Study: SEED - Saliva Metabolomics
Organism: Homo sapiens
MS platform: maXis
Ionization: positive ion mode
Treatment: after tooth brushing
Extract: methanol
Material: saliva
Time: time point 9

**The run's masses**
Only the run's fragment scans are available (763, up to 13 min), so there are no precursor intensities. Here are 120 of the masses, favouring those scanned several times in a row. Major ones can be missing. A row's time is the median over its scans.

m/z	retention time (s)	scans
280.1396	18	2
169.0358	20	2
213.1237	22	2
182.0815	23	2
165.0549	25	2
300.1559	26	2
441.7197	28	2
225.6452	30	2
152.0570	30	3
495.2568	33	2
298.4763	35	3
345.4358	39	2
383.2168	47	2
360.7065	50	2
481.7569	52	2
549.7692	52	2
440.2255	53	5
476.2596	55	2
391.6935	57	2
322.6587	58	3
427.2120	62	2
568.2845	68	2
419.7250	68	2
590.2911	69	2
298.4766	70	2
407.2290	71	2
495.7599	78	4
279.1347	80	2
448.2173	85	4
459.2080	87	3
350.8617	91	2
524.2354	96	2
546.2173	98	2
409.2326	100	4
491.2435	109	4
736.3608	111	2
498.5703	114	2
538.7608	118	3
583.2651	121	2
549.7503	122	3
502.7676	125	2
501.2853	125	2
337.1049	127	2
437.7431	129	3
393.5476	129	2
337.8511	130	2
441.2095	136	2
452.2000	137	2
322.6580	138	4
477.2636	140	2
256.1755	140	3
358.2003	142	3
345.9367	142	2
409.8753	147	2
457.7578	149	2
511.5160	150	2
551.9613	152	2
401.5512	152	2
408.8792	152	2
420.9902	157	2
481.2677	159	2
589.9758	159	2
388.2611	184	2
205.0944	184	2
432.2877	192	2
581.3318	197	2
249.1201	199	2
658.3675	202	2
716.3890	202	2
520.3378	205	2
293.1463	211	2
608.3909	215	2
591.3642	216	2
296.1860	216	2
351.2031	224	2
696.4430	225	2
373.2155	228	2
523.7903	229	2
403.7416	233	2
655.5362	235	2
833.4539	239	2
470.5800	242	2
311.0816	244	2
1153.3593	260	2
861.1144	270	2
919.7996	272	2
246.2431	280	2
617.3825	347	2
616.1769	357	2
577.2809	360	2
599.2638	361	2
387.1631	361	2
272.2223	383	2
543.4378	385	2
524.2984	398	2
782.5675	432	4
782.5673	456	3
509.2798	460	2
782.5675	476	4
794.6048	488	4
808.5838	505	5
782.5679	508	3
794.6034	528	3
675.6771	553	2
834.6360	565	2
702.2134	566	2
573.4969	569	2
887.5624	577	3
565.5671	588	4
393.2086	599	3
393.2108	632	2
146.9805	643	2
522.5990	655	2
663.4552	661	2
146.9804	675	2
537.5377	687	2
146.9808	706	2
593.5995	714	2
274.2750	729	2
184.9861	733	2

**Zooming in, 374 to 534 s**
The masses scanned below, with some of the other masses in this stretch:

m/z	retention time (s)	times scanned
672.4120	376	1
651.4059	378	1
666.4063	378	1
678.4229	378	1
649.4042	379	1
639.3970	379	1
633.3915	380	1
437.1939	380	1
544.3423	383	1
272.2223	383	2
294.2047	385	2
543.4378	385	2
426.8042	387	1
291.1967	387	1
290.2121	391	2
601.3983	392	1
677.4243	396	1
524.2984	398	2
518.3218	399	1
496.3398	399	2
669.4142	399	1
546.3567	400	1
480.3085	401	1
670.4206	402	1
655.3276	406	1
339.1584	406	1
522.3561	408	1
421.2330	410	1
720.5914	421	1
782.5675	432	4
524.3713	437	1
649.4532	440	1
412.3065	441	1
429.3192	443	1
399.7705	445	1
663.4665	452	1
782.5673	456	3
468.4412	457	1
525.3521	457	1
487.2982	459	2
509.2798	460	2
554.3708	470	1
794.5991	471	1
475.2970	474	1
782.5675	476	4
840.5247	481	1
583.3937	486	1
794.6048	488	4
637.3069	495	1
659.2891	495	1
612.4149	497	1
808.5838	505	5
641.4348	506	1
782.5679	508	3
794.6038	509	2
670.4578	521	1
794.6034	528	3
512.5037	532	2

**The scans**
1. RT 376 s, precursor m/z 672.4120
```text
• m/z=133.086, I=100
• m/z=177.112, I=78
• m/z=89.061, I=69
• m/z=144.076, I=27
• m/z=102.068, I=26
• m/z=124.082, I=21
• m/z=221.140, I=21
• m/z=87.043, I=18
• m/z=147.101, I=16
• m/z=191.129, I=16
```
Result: Small ions: 133.086 C6H13O3+, 89.061 C4H9O2+. Commonly read as 133.086 (polyethylene glycol unit), 89.061 (polyethylene glycol unit), though other structures fit.

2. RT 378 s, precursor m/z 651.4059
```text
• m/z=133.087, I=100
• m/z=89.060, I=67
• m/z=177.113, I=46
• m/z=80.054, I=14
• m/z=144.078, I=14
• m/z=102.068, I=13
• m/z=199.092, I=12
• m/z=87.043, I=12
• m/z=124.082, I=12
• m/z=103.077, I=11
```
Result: Small ions: 133.087 C6H13O3+, 89.060 C4H9O2+. Commonly read as 133.087 (polyethylene glycol unit), 89.060 (polyethylene glycol unit), though other structures fit.

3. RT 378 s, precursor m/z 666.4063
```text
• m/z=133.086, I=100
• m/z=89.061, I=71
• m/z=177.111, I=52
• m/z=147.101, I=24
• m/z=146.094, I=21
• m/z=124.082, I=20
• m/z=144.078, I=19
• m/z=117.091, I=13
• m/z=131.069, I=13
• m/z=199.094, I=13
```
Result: Best ion formula, uncertain: C32H60NO13+.
Assigned peaks: m/z 147.101 C7H15O3+; m/z 133.086 C6H13O3+; m/z 117.091 C6H13O2+; m/z 89.061 C4H9O2+

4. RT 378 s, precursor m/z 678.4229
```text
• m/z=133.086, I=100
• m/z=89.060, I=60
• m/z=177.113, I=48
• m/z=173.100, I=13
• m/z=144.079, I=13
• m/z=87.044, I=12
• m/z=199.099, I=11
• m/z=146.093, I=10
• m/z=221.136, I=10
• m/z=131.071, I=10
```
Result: Small ions: 146.093 C5H12N3O2+, 133.086 C6H13O3+, 89.060 C4H9O2+, 87.044 C4H7O2+. Commonly read as 133.086 (polyethylene glycol unit), 89.060 (polyethylene glycol unit), though other structures fit.

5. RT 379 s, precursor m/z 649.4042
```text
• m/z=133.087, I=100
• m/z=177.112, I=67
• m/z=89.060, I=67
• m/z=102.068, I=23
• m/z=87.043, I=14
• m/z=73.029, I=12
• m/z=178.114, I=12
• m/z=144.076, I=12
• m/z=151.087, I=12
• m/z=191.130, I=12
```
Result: Small ions: 133.087 C6H13O3+, 89.060 C4H9O2+, 73.029 C3H5O2+. Commonly read as 133.087 (polyethylene glycol unit), 89.060 (polyethylene glycol unit), though other structures fit.

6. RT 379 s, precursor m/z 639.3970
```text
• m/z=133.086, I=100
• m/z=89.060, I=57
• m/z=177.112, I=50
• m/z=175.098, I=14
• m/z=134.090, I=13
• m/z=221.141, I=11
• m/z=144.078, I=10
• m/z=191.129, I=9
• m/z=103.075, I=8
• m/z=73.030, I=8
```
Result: Small ions: 89.060 C4H9O2+. Commonly read as 89.060 (polyethylene glycol unit), though other structures fit.

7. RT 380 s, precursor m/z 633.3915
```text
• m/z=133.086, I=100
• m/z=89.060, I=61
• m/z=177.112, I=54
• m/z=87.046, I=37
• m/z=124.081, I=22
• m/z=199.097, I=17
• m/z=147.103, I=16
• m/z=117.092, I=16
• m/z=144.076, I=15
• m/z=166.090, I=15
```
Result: Small ions: 133.086 C6H13O3+, 117.092 C6H13O2+, 89.060 C4H9O2+. Commonly read as 133.086 (polyethylene glycol unit), 89.060 (polyethylene glycol unit), though other structures fit.

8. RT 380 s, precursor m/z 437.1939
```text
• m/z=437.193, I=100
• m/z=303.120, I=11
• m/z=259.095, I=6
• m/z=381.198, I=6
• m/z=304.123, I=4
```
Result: The ion is C24H30NaO6+.
Candidates for C24H30O6 [M+Na]+, with the chance of each: CCc1ccc(C2OC3COC(c4ccc(CC)cc4)OC3C(C(O)CO)O2)cc1: 0.12; Dimethyldibenzylidene sorbitol, Cc1ccc(C2OC3COC(c4ccc(C)c(C)c4)OC3C(C(O)CO)O2)cc1C: 0.09; other: 0.79
Assigned peaks: m/z 437.193 precursor; m/z 303.120 C15H20NaO5+; m/z 259.095 C13H16NaO4+

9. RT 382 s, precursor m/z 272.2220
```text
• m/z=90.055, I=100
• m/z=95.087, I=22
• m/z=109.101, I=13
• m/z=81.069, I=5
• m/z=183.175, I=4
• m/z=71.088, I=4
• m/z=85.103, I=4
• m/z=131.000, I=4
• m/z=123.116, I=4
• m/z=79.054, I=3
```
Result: The ion is C15H30NO3+. Likely class: Carboxylic acids and derivatives.
Assigned peaks: m/z 183.175 C12H23O+ loss of C3H7NO2; m/z 109.101 C8H13+; m/z 95.087 C7H11+; m/z 90.055 C3H8NO2+

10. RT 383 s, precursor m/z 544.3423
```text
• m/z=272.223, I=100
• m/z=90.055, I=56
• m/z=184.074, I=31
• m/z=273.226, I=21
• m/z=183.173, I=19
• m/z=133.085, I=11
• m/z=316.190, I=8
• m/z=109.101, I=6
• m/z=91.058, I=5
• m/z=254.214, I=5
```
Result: A weak lead: LPC 20:4, C28H50NO7P, [M+H]+. This scan alone may not settle the call.
Assigned peaks: m/z 316.190 C12H31NO6P+; m/z 272.223 C15H30NO3+; m/z 184.074 C5H15NO4P+; m/z 109.101 C8H13+; m/z 90.055 C3H8NO2+

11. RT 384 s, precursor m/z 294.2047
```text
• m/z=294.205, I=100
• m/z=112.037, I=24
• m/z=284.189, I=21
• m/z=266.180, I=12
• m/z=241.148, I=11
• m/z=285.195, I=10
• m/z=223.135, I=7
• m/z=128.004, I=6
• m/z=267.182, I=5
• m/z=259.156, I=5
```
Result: [M+Na]+ of C15H29NO3; probably N-Dodecanoyl-N-methylglycine, CCCCCCCCCCCC(=O)N(C)CC(=O)O or a near isomer.

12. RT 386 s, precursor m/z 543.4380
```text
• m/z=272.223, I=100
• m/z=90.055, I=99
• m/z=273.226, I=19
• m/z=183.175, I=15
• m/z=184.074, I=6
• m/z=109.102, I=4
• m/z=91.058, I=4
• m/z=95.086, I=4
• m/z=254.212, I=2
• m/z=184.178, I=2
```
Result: Elutes with scan 11, and the two masses fit one molecule, C15H29NO3, as [M+Na]+ there and [2M+H]+ here. So this ion is probably C30H59N2O6+.
Assigned peaks: m/z 272.223 C15H30NO3+; m/z 183.175 C12H23O+; m/z 90.055 C3H8NO2+

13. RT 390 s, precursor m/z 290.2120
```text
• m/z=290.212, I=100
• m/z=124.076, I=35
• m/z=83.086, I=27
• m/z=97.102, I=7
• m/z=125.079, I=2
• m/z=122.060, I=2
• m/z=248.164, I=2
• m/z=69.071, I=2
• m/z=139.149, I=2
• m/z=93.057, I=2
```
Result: Likely Acoltremon, COc1ccc(NC(=O)C2CC(C)CCC2C(C)C)cc1 (C18H27NO2, [M+H]+). Likely class: Benzene and substituted derivatives.
Candidates for C18H27NO2 [M+H]+, with the chance of each: Acoltremon, COc1ccc(NC(=O)C2CC(C)CCC2C(C)C)cc1: 0.84; other: 0.16
Assigned peaks: m/z 290.212 precursor; m/z 248.164 C15H22NO2+ loss of C3H6; m/z 139.149 C10H19+; m/z 124.076 C7H10NO+; m/z 122.060 C7H8NO+; m/z 97.102 C7H13+; m/z 83.086 C6H11+; m/z 69.071 C5H9+

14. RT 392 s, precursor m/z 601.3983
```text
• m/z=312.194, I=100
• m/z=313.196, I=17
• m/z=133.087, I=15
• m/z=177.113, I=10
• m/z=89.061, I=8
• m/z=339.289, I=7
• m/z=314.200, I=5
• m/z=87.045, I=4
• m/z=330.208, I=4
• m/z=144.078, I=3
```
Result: Comes out with scan 13, and the two masses fit one molecule, C18H27NO2, as [M+H]+ there and [2M+Na]+ here. Likely Acoltremon, COc1ccc(NC(=O)C2CC(C)CCC2C(C)C)cc1 (C18H27NO2, [2M+Na]+). Likely class: Benzene and substituted derivatives. Another ion of the same compound would help confirm this.
Assigned peaks: m/z 312.194 C18H27NNaO2+; m/z 87.045 C4H7O2+

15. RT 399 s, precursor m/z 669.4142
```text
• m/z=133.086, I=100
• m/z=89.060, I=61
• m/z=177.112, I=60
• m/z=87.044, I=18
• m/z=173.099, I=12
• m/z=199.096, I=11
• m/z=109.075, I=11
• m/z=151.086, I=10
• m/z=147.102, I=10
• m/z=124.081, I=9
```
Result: Small ions: 147.102 C7H15O3+, 89.060 C4H9O2+, 87.044 C4H7O2+. Commonly read as 89.060 (polyethylene glycol unit), though other structures fit.

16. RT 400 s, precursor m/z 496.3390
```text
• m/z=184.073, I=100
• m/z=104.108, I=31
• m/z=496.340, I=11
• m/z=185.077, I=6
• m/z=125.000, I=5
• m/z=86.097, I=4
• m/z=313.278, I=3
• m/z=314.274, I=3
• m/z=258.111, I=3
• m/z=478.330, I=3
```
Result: lysophosphatidylcholine; LPC 16:0; C24H50NO7P; [M+H]+.
Assigned peaks: m/z 496.340 precursor; m/z 184.073 C5H15NO4P+; m/z 125.000 C2H6O4P+; m/z 104.108 C5H14NO+; m/z 86.097 C5H12N+

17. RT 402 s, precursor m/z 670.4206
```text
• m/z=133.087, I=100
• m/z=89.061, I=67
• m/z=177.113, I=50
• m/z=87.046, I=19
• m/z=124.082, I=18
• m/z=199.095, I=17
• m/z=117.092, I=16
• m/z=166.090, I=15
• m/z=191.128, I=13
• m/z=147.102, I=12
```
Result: Small ions: 147.102 C7H15O3+, 133.087 C6H13O3+, 117.092 C6H13O2+. Commonly read as 133.087 (polyethylene glycol unit), though other structures fit.

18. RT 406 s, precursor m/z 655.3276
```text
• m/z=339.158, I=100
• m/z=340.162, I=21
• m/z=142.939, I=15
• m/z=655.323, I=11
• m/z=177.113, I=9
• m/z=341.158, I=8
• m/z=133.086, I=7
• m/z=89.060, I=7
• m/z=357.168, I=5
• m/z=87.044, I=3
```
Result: Small ions: 133.086 C6H13O3+, 89.060 C4H9O2+.

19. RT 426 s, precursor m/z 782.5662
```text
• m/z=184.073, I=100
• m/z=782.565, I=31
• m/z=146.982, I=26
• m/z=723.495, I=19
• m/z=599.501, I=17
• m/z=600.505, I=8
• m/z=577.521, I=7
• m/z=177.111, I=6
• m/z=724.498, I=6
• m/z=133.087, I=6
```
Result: The ion is C42H82NNaO8P+. Likely class: Glycerophospholipids.
Assigned peaks: m/z 782.565 precursor; m/z 723.495 C39H73NaO8P+ loss of C3H9N; m/z 599.501 C37H68NaO4+; m/z 577.521 C37H69O4+; m/z 146.982 C2H5NaO4P+

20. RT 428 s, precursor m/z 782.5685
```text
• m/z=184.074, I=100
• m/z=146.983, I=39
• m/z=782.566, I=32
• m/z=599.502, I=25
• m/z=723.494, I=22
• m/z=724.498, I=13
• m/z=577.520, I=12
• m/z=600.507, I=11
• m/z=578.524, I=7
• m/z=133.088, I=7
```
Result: The ion is C42H82NNaO8P+. Likely class: Glycerophospholipids.
Assigned peaks: m/z 782.566 precursor; m/z 723.494 C39H73NaO8P+ loss of C3H9N; m/z 146.983 C2H5NaO4P+

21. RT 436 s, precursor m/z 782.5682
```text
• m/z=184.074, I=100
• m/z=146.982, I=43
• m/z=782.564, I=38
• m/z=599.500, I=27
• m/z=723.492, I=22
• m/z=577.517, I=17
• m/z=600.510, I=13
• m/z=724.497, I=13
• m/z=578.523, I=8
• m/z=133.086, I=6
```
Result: The ion is C42H82NNaO8P+. Likely class: Glycerophospholipids.
Assigned peaks: m/z 782.564 precursor; m/z 723.492 C39H73NaO8P+ loss of C3H9N; m/z 599.500 C37H68NaO4+; m/z 577.517 C35H70NaO4+; m/z 146.982 C2H5NaO4P+

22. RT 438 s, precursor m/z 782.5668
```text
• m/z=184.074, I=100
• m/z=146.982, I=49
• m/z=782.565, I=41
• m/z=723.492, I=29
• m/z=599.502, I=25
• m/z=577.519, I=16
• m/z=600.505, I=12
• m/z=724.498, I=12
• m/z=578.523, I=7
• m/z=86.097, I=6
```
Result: The ion is C42H82NNaO8P+. Likely class: Glycerophospholipids.
Assigned peaks: m/z 782.565 precursor; m/z 723.492 C39H73NaO8P+ loss of C3H9N; m/z 599.502 C37H68NaO4+; m/z 146.982 C2H5NaO4P+; m/z 86.097 C5H12N+

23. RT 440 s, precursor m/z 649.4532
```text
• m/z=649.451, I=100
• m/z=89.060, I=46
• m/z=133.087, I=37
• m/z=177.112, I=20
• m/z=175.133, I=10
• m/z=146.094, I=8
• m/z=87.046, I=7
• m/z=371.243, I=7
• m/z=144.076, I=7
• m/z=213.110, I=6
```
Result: Small ions: 133.087 C6H13O3+, 89.060 C4H9O2+. Commonly read as 133.087 (polyethylene glycol unit), 89.060 (polyethylene glycol unit), though other structures fit.

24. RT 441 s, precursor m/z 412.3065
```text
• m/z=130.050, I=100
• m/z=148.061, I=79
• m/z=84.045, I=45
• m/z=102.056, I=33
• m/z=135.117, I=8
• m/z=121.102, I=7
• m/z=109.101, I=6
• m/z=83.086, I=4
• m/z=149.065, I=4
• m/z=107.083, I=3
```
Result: A weak lead: FA 18:1 amide of glutamic acid, C23H41NO5, [M+H]+.
Assigned peaks: m/z 148.061 C5H10NO4+; m/z 135.117 C10H15+; m/z 130.050 C5H8NO3+; m/z 121.102 C9H13+; m/z 109.101 C8H13+; m/z 102.056 C4H8NO2+; m/z 84.045 C4H6NO+

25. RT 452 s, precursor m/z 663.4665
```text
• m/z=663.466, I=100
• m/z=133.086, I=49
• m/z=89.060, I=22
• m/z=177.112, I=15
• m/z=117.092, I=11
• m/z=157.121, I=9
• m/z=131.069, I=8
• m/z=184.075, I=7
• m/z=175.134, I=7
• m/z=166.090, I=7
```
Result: Best ion formula, uncertain: C33H68NaO11+.
Candidates for C33H68O11 [M+Na]+, with the chance of each: C13-Alcohol-10-ethoxylate, CCCCCCCCCCCCCOCCOCCOCCOCCOCCOCCOCCOCCOCCOCCO: 0.15; other: 0.85
Assigned peaks: m/z 663.466 precursor; m/z 177.112 C8H17O4+; m/z 175.134 C9H19O3+; m/z 133.086 C6H13O3+; m/z 89.060 C4H9O2+

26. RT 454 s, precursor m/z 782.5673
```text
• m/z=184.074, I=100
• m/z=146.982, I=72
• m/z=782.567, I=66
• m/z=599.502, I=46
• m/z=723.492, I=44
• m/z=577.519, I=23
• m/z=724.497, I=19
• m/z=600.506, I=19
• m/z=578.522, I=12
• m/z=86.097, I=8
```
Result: The ion is C42H82NNaO8P+. Likely class: Glycerophospholipids.
Assigned peaks: m/z 782.567 precursor; m/z 723.492 C39H73NaO8P+ loss of C3H9N; m/z 146.982 C2H5NaO4P+; m/z 86.097 C5H12N+

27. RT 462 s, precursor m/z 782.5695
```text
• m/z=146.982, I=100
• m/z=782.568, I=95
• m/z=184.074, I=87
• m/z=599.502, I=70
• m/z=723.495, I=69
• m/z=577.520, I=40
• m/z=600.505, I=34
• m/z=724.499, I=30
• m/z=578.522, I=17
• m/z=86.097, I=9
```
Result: Ion C42H82NNaO8P+, likely [M+Na]+ of C42H82NO8P; structure open. Likely class: Glycerophospholipids.
Assigned peaks: m/z 782.568 precursor; m/z 723.495 C39H73NaO8P+ loss of C3H9N; m/z 146.982 C2H5NaO4P+; m/z 86.097 C5H12N+

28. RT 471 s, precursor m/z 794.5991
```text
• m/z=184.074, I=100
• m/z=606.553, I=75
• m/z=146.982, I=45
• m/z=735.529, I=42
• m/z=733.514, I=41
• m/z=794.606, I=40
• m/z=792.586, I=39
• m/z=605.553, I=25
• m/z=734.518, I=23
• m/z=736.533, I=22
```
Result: Unknown.

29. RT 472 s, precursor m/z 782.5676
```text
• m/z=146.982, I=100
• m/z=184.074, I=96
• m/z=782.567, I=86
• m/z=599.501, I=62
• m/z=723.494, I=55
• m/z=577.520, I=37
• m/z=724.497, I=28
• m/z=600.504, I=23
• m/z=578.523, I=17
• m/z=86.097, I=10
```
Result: The ion is C42H82NNaO8P+. Likely class: Glycerophospholipids.
Assigned peaks: m/z 782.567 precursor; m/z 723.494 C39H73NaO8P+ loss of C3H9N; m/z 599.501 C37H68NaO4+; m/z 146.982 C2H5NaO4P+; m/z 86.097 C5H12N+

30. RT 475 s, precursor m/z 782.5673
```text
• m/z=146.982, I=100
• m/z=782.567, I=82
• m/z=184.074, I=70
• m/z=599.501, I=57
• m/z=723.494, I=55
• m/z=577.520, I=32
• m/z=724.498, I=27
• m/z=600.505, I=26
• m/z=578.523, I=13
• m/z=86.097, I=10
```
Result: Ion C42H82NNaO8P+, likely [M+Na]+ of C42H82NO8P; structure open. Likely class: Glycerophospholipids.
Assigned peaks: m/z 782.567 precursor; m/z 723.494 C39H73NaO8P+ loss of C3H9N; m/z 599.501 C37H68NaO4+; m/z 146.982 C2H5NaO4P+; m/z 86.097 C5H12N+

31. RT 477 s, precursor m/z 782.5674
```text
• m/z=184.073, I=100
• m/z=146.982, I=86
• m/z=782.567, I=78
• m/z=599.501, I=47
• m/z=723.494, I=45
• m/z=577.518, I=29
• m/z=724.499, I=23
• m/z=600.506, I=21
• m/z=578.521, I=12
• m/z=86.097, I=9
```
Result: The ion is C42H82NNaO8P+. Likely class: Glycerophospholipids.
Assigned peaks: m/z 782.567 precursor; m/z 723.494 C39H73NaO8P+ loss of C3H9N; m/z 599.501 C37H68NaO4+; m/z 146.982 C2H5NaO4P+; m/z 86.097 C5H12N+

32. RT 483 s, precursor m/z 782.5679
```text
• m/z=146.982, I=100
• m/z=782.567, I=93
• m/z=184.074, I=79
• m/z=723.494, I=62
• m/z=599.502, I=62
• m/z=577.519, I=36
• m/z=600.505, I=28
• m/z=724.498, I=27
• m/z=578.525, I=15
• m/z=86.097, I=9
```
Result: The ion is C42H82NNaO8P+. Likely class: Glycerophospholipids.
Assigned peaks: m/z 782.567 precursor; m/z 723.494 C39H73NaO8P+ loss of C3H9N; m/z 146.982 C2H5NaO4P+; m/z 86.097 C5H12N+

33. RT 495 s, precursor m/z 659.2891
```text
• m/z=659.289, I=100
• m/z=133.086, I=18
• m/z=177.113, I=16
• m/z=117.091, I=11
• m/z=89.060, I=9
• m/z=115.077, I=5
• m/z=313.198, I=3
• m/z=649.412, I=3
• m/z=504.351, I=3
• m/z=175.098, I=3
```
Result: Small ions: 117.091 C6H13O2+, 89.060 C4H9O2+. Commonly read as 89.060 (polyethylene glycol unit), though other structures fit.

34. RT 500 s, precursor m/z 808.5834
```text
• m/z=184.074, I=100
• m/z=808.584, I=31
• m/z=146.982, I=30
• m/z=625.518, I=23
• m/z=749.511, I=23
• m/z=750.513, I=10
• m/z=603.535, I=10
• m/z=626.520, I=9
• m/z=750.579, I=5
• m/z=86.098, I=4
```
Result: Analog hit: PC 36:1 | [M+Na]+ | delta -2.0157 | -H2. 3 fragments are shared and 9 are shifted. Formula C44H84NO8P, [M+Na]+. The link is tentative.
Assigned peaks: m/z 808.584 precursor; m/z 749.511 C41H75NaO8P+ loss of C3H9N; m/z 146.982 C2H5NaO4P+

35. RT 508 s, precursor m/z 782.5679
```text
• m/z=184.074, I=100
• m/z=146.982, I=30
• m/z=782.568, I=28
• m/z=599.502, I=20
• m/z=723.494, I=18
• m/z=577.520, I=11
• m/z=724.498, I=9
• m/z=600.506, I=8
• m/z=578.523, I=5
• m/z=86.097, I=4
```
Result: The ion is C42H82NNaO8P+. Likely class: Glycerophospholipids.
Assigned peaks: m/z 782.568 precursor; m/z 723.494 C39H73NaO8P+ loss of C3H9N; m/z 146.982 C2H5NaO4P+

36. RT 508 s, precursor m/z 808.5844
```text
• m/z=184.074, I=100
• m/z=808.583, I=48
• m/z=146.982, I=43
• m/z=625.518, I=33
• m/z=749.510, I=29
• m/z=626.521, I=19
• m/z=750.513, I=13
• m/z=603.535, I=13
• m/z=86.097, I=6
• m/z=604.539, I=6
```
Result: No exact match. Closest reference: PC 36:1 ([M+Na]+ 810.5983), shifted by -2.0157 (-H2). (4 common, 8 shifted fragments) Likely C44H84NO8P, observed as [M+Na]+. Probably two fewer hydrogens (one more ring or double bond); the site is not known. The link is tentative.
Assigned peaks: m/z 808.583 precursor; m/z 749.510 C41H75NaO8P+ loss of C3H9N; m/z 146.982 C2H5NaO4P+

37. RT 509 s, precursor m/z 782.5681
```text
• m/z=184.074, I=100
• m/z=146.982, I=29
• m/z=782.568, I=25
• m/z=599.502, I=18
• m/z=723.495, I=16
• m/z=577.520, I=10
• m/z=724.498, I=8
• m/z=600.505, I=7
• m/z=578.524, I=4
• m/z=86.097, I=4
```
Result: The ion is C42H82NNaO8P+. Likely class: Glycerophospholipids.
Assigned peaks: m/z 782.568 precursor; m/z 723.495 C39H73NaO8P+ loss of C3H9N; m/z 146.982 C2H5NaO4P+

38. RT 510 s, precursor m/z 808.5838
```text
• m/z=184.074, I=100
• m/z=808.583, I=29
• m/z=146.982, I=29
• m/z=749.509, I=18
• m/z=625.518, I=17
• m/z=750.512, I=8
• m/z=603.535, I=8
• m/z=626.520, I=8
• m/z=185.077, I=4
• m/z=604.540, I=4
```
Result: The ion is C44H84NNaO8P+. Likely class: Glycerophospholipids. Another ion of the same compound would help confirm this.
Assigned peaks: m/z 808.583 precursor; m/z 749.509 C41H75NaO8P+ loss of C3H9N; m/z 146.982 C2H5NaO4P+

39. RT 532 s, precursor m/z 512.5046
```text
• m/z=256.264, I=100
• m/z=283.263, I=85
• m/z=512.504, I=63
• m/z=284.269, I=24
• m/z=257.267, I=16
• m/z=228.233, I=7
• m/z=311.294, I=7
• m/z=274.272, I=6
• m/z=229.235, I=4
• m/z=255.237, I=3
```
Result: The ion is C32H66NO3+. Likely class: Fatty Acyls.
Assigned peaks: m/z 512.504 precursor; m/z 311.294 C20H39O2+; m/z 283.263 C18H35O2+; m/z 256.264 C16H34NO+; m/z 228.233 C14H30NO+

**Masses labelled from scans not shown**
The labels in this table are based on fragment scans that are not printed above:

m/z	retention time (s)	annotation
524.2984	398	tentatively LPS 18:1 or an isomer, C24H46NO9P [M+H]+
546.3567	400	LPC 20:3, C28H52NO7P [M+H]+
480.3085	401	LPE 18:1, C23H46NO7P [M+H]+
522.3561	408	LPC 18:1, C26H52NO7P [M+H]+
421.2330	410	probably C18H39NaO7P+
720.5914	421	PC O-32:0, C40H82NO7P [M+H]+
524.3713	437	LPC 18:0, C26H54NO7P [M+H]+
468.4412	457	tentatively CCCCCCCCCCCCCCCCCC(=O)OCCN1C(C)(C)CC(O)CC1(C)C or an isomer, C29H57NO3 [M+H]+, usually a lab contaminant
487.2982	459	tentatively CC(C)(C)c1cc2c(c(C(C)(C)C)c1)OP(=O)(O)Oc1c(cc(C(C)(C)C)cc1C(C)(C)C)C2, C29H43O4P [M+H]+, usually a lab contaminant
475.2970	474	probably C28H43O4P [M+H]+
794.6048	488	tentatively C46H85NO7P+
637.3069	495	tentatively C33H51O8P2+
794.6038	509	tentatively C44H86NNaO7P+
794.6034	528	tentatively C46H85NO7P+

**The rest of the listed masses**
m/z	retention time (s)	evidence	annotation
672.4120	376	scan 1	not assigned
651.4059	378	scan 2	not assigned
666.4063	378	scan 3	tentatively C32H60NO13+
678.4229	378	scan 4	not assigned
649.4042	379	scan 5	not assigned
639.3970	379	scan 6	not assigned
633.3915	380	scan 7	not assigned
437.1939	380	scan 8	C24H30NaO6+
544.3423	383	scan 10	tentatively LPC 20:4, C28H50NO7P [M+H]+
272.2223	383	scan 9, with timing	probably [M+H]+ of the molecule that gives 294.2047 (likely N-Dodecanoyl-N-methylglycine or an isomer), usually a lab contaminant
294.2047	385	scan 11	likely N-Dodecanoyl-N-methylglycine or an isomer, C15H29NO3 [M+Na]+, usually a lab contaminant
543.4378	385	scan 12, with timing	probably [2M+H]+ of the molecule that gives 294.2047 (likely N-Dodecanoyl-N-methylglycine or an isomer), usually a lab contaminant
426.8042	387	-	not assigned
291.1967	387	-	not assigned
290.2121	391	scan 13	likely Acoltremon, C18H27NO2 [M+H]+
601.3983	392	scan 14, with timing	probably [2M+Na]+ of the molecule that gives 290.2121 (likely Acoltremon)
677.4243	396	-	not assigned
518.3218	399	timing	probably [M+Na]+ of the molecule that gives 496.3398 (LPC 16:0)
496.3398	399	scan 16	LPC 16:0, C24H50NO7P [M+H]+
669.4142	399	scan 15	not assigned
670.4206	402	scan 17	not assigned
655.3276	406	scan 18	not assigned
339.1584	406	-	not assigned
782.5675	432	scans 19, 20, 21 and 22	C42H82NNaO8P+
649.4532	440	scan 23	not assigned
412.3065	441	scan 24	tentatively FA 18:1 amide of glutamic acid, C23H41NO5 [M+H]+
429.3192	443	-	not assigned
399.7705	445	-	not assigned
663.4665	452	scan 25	tentatively C33H68NaO11+
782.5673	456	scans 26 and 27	probably C42H82NO8P [M+Na]+
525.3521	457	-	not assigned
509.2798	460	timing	probably [M+Na]+ of the molecule that gives 487.2982 (C29H43O4P), usually a lab contaminant
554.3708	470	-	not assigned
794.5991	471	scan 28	not assigned
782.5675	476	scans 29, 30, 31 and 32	probably C42H82NO8P [M+Na]+
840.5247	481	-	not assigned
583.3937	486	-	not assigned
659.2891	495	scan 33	not assigned
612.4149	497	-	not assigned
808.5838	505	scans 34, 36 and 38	probably C44H84NO8P [M+Na]+
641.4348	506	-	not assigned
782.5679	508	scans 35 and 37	C42H82NNaO8P+
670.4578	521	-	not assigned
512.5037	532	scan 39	C32H66NO3+

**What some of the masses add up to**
- At 385 s, 3 masses probably come from one molecule, likely N-Dodecanoyl-N-methylglycine or an isomer (C15H29NO3), usually a lab contaminant: 294.2047 [M+Na]+, 272.2223 [M+H]+ and 543.4378 [2M+H]+.
- At 391 s, 2 masses probably come from one molecule, likely Acoltremon (C18H27NO2): 290.2121 [M+H]+ and 601.3983 [2M+Na]+.
- At 399 s, 2 masses probably come from one molecule, LPC 16:0 (C24H50NO7P): 496.3398 [M+H]+ and 518.3218 [M+Na]+.
- At 459 s, 2 masses probably come from one molecule, tentatively CC(C)(C)c1cc2c(c(C(C)(C)C)c1)OP(=O)(O)Oc1c(cc(C(C)(C)C)cc1C(C)(C)C)C2 (C29H43O4P), usually a lab contaminant: 487.2982 [M+H]+ and 509.2798 [M+Na]+.